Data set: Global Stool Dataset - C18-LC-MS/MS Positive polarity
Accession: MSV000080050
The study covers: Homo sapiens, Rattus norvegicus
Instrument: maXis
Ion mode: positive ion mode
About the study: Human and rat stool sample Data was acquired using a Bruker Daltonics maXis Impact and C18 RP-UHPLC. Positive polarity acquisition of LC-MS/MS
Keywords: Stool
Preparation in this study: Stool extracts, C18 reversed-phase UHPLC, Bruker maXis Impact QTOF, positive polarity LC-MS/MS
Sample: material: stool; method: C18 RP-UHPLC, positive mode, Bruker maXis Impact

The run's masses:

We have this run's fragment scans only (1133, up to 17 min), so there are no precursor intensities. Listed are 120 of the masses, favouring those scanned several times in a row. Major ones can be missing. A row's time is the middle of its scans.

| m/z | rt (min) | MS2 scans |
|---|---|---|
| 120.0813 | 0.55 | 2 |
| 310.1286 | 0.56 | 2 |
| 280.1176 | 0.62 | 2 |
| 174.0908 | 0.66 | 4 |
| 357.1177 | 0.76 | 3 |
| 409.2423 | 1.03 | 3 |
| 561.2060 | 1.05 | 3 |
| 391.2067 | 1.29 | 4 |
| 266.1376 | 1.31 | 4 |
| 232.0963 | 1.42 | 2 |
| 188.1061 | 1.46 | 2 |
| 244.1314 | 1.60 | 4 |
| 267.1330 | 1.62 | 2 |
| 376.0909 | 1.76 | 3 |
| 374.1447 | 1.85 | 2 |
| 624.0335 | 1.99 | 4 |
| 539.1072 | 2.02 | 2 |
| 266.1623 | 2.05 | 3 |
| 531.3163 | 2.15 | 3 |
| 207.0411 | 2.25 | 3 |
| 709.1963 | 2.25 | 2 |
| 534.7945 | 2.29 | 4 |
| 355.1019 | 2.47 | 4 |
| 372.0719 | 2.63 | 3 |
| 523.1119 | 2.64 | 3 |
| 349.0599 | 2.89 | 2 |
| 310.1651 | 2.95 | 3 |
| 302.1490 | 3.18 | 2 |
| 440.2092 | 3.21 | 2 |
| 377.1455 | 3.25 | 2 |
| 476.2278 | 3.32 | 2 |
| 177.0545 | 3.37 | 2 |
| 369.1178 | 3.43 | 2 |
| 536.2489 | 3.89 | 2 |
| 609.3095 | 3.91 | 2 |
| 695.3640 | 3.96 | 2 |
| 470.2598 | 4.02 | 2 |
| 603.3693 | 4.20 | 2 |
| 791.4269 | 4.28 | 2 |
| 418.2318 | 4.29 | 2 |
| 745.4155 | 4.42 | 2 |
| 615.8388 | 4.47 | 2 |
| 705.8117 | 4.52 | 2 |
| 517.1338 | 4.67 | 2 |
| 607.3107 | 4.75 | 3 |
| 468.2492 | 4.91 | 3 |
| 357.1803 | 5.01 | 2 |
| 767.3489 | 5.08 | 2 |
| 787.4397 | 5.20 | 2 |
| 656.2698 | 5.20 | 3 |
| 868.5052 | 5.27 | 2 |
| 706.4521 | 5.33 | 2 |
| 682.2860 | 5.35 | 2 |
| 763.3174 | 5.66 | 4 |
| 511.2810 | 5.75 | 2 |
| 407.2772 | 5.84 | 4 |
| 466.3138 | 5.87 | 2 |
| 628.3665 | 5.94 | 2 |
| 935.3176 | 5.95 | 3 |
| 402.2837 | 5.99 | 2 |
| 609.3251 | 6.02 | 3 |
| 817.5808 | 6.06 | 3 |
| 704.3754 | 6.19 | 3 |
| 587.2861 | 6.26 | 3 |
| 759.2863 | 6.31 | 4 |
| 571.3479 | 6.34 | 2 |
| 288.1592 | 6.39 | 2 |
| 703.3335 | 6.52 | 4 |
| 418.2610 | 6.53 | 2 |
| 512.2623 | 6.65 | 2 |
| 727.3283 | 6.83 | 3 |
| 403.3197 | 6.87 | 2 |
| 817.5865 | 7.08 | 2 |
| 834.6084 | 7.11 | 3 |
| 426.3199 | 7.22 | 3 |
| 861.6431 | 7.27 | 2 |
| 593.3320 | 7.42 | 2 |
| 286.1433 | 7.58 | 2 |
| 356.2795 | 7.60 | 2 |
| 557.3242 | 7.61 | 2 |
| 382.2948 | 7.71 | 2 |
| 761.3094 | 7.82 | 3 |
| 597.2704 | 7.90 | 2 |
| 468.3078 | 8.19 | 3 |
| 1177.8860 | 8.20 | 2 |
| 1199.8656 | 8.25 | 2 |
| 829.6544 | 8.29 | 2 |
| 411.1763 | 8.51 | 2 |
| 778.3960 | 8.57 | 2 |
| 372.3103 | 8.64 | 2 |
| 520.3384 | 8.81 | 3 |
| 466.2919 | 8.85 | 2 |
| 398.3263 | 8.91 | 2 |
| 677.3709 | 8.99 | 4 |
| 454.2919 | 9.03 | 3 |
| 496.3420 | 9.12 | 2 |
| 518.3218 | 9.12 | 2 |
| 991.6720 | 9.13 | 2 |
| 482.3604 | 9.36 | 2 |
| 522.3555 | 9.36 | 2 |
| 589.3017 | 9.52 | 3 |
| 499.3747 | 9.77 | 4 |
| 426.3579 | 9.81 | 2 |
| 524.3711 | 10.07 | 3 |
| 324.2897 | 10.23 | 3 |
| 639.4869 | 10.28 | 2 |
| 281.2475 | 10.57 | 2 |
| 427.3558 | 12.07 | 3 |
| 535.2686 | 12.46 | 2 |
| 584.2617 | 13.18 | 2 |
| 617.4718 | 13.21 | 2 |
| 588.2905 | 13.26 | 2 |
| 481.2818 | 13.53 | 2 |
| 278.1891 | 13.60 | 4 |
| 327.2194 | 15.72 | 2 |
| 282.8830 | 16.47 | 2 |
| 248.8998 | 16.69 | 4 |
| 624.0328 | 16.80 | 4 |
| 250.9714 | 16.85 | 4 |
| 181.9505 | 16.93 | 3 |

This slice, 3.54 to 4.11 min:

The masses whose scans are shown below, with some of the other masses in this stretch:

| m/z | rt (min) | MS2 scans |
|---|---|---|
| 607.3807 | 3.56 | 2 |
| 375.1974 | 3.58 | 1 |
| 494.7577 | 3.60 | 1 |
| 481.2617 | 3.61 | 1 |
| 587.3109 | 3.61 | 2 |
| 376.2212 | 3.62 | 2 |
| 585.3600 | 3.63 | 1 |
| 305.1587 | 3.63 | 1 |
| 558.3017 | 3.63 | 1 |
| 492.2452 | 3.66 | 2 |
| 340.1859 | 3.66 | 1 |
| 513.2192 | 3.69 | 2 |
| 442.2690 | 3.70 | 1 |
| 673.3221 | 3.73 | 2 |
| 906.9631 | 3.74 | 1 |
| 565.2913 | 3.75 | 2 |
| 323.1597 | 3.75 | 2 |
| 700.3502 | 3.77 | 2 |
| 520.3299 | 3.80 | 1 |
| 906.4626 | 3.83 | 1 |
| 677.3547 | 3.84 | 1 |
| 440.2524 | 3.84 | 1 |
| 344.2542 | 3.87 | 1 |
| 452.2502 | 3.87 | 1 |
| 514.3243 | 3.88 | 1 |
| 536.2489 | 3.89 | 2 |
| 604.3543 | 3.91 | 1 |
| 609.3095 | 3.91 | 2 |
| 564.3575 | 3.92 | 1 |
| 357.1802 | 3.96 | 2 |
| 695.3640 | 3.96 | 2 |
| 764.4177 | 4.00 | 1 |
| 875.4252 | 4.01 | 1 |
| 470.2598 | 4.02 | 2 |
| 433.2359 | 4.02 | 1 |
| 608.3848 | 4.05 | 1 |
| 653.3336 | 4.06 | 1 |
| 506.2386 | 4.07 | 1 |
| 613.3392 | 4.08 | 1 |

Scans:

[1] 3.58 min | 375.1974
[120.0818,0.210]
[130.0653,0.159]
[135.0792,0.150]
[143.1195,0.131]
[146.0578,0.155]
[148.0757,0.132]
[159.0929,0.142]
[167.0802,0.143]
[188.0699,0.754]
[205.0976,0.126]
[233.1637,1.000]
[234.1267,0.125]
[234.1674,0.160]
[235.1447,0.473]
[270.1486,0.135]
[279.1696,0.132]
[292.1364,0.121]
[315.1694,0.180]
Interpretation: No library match. No formula scored well. By mass alone: 130.0653 C9H8N+. Often a marker: 130.0653 (indole methylene); isomers are possible.

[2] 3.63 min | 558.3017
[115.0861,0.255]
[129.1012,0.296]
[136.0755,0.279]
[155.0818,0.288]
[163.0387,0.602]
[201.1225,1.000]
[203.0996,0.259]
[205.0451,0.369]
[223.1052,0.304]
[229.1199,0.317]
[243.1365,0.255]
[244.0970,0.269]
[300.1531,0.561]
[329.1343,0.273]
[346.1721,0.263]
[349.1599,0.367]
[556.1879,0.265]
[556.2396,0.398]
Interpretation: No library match. No formula scored well. By mass alone: 115.0861 C5H11N2O+.

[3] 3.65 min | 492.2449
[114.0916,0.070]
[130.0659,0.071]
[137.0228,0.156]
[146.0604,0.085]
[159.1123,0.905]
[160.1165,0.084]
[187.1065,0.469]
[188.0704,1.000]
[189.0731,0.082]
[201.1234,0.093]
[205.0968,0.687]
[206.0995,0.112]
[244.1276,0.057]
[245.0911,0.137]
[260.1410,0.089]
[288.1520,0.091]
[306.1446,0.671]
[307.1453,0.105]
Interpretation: Likely formula C23H33N5O7 ([M+H]+, ion C23H34N5O7+). (p = 0.97).
Possible structures for C23H33N5O7 [M+H]+ (probability): CC(C)C(NC(=O)C(N)CO)C(=O)NC(C(=O)NC(Cc1c[nH]c2ccccc12)C(=O)O)C(C)O (in silico), p=18%; something else, p=82%
Peak assignments: 306.1446 = C15H20N3O4+; 288.1520 = C7H22N5O7+; 260.1410 = C19H18N+; 245.0911 = C13H13N2O3+; 244.1276 = C10H18N3O4+; 205.0968 = C11H13N2O2+; 201.1234 = C9H17N2O3+; 188.0704 = C11H10NO2+; 187.1065 = C8H15N2O3+; 159.1123 = C7H15N2O2+; 146.0604 = C9H8NO+; 137.0228 = C7H5O3+; 114.0916 = C6H12NO+

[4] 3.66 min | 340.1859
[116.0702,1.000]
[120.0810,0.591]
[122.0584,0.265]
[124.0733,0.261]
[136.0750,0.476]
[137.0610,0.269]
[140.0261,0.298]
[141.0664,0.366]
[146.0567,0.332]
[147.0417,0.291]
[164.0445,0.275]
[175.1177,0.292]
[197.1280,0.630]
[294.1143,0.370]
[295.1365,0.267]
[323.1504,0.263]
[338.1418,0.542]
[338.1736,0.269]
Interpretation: Ion formula probably C16H26N3O5+. This ion alone may not settle the call. (p = 0.73).
Peak assignments: 197.1280 = C10H17N2O2+; 164.0445 = C7H6N3O2+; 147.0417 = C7H5N3O+•; 141.0664 = C6H9N2O2+; 136.0750 = C8H10NO+; 120.0810 = C8H10N+; 116.0702 = C5H10NO2+

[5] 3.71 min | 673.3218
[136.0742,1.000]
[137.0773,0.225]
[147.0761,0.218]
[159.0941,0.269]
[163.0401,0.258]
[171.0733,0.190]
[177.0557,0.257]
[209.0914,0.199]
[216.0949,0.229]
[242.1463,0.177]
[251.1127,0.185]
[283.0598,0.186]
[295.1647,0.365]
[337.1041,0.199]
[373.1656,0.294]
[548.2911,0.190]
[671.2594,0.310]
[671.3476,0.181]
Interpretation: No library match. No formula scored well. By mass alone: 147.0761 C5H11N2O3+.

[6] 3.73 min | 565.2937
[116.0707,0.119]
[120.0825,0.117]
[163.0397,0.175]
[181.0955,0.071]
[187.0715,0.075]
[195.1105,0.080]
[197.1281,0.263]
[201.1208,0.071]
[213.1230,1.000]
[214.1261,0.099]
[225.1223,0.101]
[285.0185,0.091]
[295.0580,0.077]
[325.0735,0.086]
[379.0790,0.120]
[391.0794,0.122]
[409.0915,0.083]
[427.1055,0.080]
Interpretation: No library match. No formula scored well. By mass alone: 116.0707 C5H10NO2+.

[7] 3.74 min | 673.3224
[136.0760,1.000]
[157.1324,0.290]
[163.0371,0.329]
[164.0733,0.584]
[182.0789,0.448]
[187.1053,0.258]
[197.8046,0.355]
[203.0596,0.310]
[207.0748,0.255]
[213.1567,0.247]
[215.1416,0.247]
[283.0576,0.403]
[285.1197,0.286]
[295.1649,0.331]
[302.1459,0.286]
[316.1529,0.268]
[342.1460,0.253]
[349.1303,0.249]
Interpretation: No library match. No formula scored well. By mass alone: 136.0760 C8H10NO+. Often a marker: 136.0760 (tyrosine immonium); isomers are possible.

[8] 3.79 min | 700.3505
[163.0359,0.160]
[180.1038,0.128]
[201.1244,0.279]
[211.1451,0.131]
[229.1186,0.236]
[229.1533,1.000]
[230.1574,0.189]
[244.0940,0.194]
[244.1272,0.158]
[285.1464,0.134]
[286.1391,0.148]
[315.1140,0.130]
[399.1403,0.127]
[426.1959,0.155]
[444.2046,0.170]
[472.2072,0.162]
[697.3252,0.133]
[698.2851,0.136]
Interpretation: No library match. No formula scored well.

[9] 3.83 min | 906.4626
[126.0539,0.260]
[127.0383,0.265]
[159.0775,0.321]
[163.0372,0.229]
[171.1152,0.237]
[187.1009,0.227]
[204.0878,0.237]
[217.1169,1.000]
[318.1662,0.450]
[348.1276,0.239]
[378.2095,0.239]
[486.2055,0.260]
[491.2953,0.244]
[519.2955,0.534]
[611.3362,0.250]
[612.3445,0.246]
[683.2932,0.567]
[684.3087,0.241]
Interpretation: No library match. No formula scored well.

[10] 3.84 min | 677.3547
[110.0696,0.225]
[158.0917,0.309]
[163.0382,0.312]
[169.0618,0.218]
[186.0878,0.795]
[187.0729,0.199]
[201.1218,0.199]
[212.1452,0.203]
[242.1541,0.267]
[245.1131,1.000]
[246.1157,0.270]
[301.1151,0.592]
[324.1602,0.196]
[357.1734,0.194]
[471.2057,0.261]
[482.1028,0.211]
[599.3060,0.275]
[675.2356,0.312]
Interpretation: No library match. No formula scored well. Losses from the precursor: C6H6 to 599.3060. By mass alone: 158.0917 C6H12N3O2+.

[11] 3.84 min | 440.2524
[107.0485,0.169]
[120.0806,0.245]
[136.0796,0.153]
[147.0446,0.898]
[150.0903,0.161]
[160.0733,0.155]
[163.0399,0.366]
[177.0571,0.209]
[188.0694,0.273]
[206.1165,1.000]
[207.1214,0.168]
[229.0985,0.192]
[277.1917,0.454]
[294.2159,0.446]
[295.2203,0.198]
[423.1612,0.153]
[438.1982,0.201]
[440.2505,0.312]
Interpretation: Likely formula C25H33N3O4 ([M+H]+, ion C25H34N3O4+). (p = 0.77).
Possible structures for C25H33N3O4 [M+H]+ (probability): O=C(C=Cc1ccc(O)cc1)NCCCCNCCCNC(=O)CCc1ccc(O)cc1 (in silico), p=16%; O=C(C=Cc1ccc(O)cc1)NCCCNCCCCNC(=O)CCc1ccc(O)cc1 (in silico), p=3%; something else, p=81%
Peak assignments: 440.2505 = C25H34N3O4+ (precursor); 294.2159 = C16H28N3O2+; 277.1917 = C16H25N2O2+; 206.1165 = C12H16NO2+; 188.0694 = C11H10NO2+; 177.0571 = C13H7N+•; 150.0903 = C9H12NO+; 147.0446 = C9H7O2+; 120.0806 = C8H10N+; 107.0485 = C7H7O+

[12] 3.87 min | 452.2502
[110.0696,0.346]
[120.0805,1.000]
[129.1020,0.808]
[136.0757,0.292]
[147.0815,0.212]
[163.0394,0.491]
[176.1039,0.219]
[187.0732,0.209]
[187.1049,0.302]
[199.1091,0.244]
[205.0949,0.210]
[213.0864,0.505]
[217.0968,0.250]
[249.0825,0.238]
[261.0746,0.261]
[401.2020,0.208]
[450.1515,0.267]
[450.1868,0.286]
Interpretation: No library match. No formula scored well. By mass alone: 136.0757 C8H10NO+, 120.0805 C8H10N+. Often a marker: 136.0757 (tyrosine immonium), 120.0805 (phenylalanine immonium); isomers are possible.

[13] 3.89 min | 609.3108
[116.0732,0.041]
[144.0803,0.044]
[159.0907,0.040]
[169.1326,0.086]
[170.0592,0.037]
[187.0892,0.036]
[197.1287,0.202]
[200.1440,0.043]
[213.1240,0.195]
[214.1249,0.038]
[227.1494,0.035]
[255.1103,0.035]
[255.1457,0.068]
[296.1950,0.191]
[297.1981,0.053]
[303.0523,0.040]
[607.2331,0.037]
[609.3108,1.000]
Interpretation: Ion formula probably C26H50NaO14+. This ion alone may not settle the call.

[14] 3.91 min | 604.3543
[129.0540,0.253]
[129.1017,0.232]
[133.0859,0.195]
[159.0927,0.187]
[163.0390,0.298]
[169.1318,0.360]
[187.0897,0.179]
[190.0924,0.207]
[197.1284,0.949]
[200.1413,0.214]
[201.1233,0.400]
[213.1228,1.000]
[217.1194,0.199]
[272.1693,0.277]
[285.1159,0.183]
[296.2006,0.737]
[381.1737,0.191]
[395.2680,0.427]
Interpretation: Ion formula probably C26H54NO14+. This scan alone may not settle the call.

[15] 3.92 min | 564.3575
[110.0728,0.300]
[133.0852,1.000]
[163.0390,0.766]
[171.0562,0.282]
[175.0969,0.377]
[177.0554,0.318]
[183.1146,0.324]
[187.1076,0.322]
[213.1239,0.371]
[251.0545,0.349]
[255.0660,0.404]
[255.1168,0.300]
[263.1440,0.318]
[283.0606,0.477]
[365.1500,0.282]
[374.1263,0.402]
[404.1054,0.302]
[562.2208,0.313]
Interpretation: Composition C24H54NO13+; not identified further. This scan alone may not settle the call.

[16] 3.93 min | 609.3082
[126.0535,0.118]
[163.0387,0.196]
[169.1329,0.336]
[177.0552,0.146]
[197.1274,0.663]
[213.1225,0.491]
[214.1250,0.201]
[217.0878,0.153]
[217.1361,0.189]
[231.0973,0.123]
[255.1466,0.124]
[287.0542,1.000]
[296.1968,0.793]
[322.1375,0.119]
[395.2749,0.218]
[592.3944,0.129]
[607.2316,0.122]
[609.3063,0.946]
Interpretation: Ion formula probably C26H50NaO14+. This ion alone may not settle the call.

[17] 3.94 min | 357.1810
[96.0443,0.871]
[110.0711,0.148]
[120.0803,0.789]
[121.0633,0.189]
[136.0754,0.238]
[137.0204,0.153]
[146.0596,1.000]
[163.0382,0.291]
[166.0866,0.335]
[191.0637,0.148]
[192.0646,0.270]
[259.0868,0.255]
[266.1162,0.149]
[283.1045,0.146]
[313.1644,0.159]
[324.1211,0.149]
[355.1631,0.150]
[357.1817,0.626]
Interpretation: Ion formula probably C20H25N2O4+. (p = 0.57).
Peak assignments: 357.1817 = C20H25N2O4+ (precursor); 313.1644 = C19H23NO3+•; 266.1162 = C17H16NO2+ (C3H9NO2 lost); 259.0868 = C17H11N2O+; 192.0646 = C10H10NO3+; 166.0866 = C9H12NO2+; 163.0382 = C9H7O3+; 146.0596 = C9H8NO+; 136.0754 = C8H10NO+; 120.0803 = C8H10N+; 96.0443 = C5H6NO+

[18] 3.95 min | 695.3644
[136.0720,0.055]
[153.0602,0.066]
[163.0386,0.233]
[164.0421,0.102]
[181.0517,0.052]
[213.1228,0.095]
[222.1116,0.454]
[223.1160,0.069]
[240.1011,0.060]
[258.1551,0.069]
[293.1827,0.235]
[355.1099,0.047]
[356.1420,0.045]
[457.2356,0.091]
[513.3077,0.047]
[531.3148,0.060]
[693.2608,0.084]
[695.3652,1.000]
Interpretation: Likely formula C37H50N4O9 ([M+H]+, ion C37H51N4O9+). (p = 0.74). Likely class: Phenols.
Possible structures for C37H50N4O9 [M+H]+ (probability): O=C(CCc1ccc(O)c(O)c1)NCCCNCCCCN(CCCNC(=O)CCc1ccc(O)c(O)c1)C(=O)CCc1ccc(O)c(O)c1 (in silico), p=11%; NCCCN(CCCCN(CCCNC(=O)CCc1ccc(O)c(O)c1)C(=O)CCc1ccc(O)c(O)c1)C(=O)CCc1ccc(O)c(O)c1, p=5%; something else, p=84%
Peak assignments: 695.3652 = C37H51N4O9+ (precursor); 531.3148 = C28H43N4O6+; 457.2356 = C30H33O4+; 355.1099 = C27H15O+; 240.1011 = C15H14NO2+; 222.1116 = C12H16NO3+; 213.1228 = C10H17N2O3+; 181.0517 = C12H7NO+•; 163.0386 = C9H7O3+; 136.0720 = C3H10N3O3+

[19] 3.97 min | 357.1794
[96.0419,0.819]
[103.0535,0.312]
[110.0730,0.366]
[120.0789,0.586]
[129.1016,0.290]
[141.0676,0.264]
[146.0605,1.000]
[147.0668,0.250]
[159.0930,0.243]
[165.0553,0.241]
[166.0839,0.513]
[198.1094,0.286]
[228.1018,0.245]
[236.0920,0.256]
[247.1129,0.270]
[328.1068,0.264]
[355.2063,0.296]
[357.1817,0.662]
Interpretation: Ion formula probably C20H25N2O4+. This scan alone may not settle the call.

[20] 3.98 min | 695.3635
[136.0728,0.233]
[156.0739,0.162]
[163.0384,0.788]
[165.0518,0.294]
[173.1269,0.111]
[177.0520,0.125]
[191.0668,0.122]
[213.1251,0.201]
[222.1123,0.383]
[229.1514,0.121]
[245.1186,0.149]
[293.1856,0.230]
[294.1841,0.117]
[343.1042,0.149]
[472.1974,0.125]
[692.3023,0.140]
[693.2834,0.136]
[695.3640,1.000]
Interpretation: Ion formula probably C37H51N4O9+. This scan alone may not settle the call. (p = 0.71).
Possible structures for C37H50N4O9 [M+H]+ (probability): NCCCN(CCCCN(CCCNC(=O)CCc1ccc(O)c(O)c1)C(=O)CCc1ccc(O)c(O)c1)C(=O)CCc1ccc(O)c(O)c1, p=16%; O=C(CCc1ccc(O)c(O)c1)NCCCNCCCCN(CCCNC(=O)CCc1ccc(O)c(O)c1)C(=O)CCc1ccc(O)c(O)c1 (in silico), p=7%; something else, p=77%
Peak assignments: 695.3640 = C37H51N4O9+ (precursor); 294.1841 = C20H24NO+; 293.1856 = C16H25N2O3+; 245.1186 = C18H15N+•; 222.1123 = C12H16NO3+; 213.1251 = C13H15N3+•; 191.0668 = C6H11N2O5+; 177.0520 = C8H7N3O2+•; 173.1269 = C8H17N2O2+; 165.0518 = C7H7N3O2+•; 163.0384 = C9H7O3+

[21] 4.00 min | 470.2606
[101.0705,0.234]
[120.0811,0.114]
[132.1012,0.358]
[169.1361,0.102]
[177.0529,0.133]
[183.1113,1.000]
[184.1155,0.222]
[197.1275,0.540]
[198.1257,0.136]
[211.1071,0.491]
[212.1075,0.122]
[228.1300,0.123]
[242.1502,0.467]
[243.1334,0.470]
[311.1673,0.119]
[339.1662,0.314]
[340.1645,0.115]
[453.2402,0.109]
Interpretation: Likely formula C21H35N5O7 ([M+H]+, ion C21H36N5O7+). (p = 0.83).
Possible structures for C21H35N5O7 [M+H]+ (probability): CC(C)CC(NC(=O)C(CCC(N)=O)NC(=O)C(NC(=O)C1CCC(=O)N1)C(C)C)C(=O)O (in silico), p=8%; CCC(C)C(NC(=O)C(CCC(N)=O)NC(=O)C(NC(=O)C1CCC(=O)N1)C(C)C)C(=O)O (in silico), p=7%; something else, p=85%
Peak assignments: 340.1645 = C19H22N3O3+; 339.1662 = C15H23N4O5+; 243.1334 = C11H19N2O4+; 242.1502 = C11H20N3O3+; 228.1300 = C5H18N5O5+; 211.1071 = C10H15N2O3+; 197.1275 = C10H17N2O2+; 177.0529 = C8H7N3O2+•; 132.1012 = C6H14NO2+; 120.0811 = C8H10N+; 101.0705 = C4H9N2O+

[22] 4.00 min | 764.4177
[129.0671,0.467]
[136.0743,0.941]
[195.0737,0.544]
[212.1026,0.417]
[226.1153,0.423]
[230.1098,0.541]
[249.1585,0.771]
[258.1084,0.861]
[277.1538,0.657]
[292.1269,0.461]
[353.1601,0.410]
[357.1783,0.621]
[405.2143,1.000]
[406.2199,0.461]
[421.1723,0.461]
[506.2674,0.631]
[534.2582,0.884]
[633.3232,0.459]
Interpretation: Ion formula probably C36H58N7O11+. (p = 0.55).
Peak assignments: 534.2582 = C27H38N2O9+•; 506.2674 = C22H40N3O10+; 277.1538 = C15H21N2O3+; 249.1585 = C14H21N2O2+; 212.1026 = C9H14N3O3+

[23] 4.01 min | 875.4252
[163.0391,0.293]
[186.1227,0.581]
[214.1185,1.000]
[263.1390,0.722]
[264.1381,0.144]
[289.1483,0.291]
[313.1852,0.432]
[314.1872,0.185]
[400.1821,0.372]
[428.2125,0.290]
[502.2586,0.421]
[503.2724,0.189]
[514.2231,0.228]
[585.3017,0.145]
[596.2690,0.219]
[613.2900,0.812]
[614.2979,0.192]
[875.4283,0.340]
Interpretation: Ion formula probably C39H59N10O13+. (p = 0.58).
Peak assignments: 875.4283 = C39H59N10O13+ (precursor); 264.1381 = C18H18NO+; 263.1390 = C14H19N2O3+; 214.1185 = C9H16N3O3+; 186.1227 = C8H16N3O2+; 163.0391 = C9H7O3+

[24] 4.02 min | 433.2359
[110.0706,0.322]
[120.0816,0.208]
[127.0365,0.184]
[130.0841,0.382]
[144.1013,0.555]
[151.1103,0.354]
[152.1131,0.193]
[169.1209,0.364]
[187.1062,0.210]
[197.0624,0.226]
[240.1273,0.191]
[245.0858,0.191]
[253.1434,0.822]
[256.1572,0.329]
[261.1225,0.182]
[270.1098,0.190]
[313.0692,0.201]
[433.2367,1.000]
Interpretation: Ion formula probably C20H37N2O6S+. This scan alone may not settle the call. (p = 0.72).
Peak assignments: 433.2367 = C20H37N2O6S+ (precursor); 270.1098 = C13H18O6+•; 253.1434 = C14H21O4+; 240.1273 = C12H20N2OS+•; 197.0624 = C10H13O2S+; 187.1062 = C8H15N2O3+; 169.1209 = C10H17O2+; 151.1103 = C10H15O+; 144.1013 = C7H14NO2+

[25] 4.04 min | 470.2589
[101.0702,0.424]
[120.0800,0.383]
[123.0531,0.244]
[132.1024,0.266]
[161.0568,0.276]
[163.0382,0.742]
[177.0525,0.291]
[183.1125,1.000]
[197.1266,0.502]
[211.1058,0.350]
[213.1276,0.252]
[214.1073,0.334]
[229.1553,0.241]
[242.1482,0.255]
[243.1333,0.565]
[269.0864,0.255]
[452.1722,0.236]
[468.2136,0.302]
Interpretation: Likely formula C21H35N5O7 ([M+H]+, ion C21H36N5O7+). This scan alone may not settle the call. (p = 0.79).
Possible structures for C21H35N5O7 [M+H]+ (probability): CC(C)CC(NC(=O)C(CCC(N)=O)NC(=O)C(NC(=O)C1CCC(=O)N1)C(C)C)C(=O)O (in silico), p=6%; CCC(C)C(NC(=O)C(CCC(N)=O)NC(=O)C(NC(=O)C1CCC(=O)N1)C(C)C)C(=O)O (in silico), p=6%; something else, p=88%
Peak assignments: 269.0864 = C10H13N4O5+; 243.1333 = C11H19N2O4+; 242.1482 = C11H20N3O3+; 229.1553 = C11H21N2O3+; 213.1276 = C15H17O+; 183.1125 = C9H15N2O2+; 177.0525 = C8H7N3O2+•; 163.0382 = C9H7O3+; 132.1024 = C6H14NO2+; 120.0800 = C8H10N+; 101.0702 = C4H9N2O+

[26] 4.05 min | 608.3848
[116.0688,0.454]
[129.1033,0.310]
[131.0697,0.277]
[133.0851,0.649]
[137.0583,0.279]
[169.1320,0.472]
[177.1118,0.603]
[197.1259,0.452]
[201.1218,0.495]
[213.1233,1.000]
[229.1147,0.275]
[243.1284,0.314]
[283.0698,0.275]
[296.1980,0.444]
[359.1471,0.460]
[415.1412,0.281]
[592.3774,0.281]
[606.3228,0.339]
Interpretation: Composition C26H58NO14+; not identified further. This scan alone may not settle the call. Much of the strong signal is not assigned to this ion.

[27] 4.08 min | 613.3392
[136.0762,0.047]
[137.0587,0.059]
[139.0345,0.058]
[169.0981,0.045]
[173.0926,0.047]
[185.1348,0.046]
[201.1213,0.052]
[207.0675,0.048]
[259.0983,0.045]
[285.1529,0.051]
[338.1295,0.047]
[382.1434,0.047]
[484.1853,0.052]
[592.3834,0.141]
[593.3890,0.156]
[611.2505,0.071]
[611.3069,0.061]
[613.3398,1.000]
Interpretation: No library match. No formula scored well. By mass alone: 136.0762 C8H10NO+. Often a marker: 136.0762 (tyrosine immonium); isomers are possible.

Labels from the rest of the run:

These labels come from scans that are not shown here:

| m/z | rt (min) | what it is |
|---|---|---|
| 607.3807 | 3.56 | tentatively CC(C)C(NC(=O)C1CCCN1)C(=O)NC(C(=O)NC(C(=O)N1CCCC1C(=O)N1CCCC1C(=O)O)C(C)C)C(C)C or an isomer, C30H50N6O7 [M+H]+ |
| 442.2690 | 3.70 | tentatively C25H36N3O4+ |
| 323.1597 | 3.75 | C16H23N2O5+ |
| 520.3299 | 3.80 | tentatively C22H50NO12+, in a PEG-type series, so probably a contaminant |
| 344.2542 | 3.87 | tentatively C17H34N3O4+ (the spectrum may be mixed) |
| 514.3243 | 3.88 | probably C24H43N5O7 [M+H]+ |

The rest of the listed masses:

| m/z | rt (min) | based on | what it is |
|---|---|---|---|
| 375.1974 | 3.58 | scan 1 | unassigned |
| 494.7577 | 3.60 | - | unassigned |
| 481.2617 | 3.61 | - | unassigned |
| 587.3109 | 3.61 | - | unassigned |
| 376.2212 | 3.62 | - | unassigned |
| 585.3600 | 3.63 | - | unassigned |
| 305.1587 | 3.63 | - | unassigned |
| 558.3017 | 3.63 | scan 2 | unassigned |
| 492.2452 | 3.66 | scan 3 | probably C23H33N5O7 [M+H]+ |
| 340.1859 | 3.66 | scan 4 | tentatively C16H26N3O5+ |
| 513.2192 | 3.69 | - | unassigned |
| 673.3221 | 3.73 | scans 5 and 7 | unassigned |
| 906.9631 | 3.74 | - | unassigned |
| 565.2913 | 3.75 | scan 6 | unassigned |
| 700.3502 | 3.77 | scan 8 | unassigned |
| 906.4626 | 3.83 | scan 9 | unassigned |
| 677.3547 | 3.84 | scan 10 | unassigned |
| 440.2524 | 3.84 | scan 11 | probably C25H33N3O4 [M+H]+ |
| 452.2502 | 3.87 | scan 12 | unassigned |
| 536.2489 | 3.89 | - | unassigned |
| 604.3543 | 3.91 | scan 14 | tentatively C26H54NO14+ |
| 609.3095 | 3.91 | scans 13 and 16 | tentatively C26H50NaO14+, in a PEG-type series, so probably a contaminant |
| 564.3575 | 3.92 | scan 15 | probably C24H54NO13+, in a PEG-type series, so probably a contaminant |
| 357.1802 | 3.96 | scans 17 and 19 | tentatively C20H25N2O4+ |
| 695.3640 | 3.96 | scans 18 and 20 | probably C37H50N4O9 [M+H]+ |
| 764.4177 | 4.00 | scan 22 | tentatively C36H58N7O11+ |
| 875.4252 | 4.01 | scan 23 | tentatively C39H59N10O13+ |
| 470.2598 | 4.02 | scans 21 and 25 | probably C21H35N5O7 [M+H]+ |
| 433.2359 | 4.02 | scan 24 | tentatively C20H37N2O6S+ |
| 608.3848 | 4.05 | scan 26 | probably C26H58NO14+ (the spectrum may be mixed), in a PEG-type series, so probably a contaminant |
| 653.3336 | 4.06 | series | probably a PEG-type polymer or detergent, in a series 44.026 Da apart in neutral mass |
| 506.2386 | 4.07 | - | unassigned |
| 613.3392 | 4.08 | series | probably a PEG-type polymer or detergent, in a series 44.026 Da apart in neutral mass |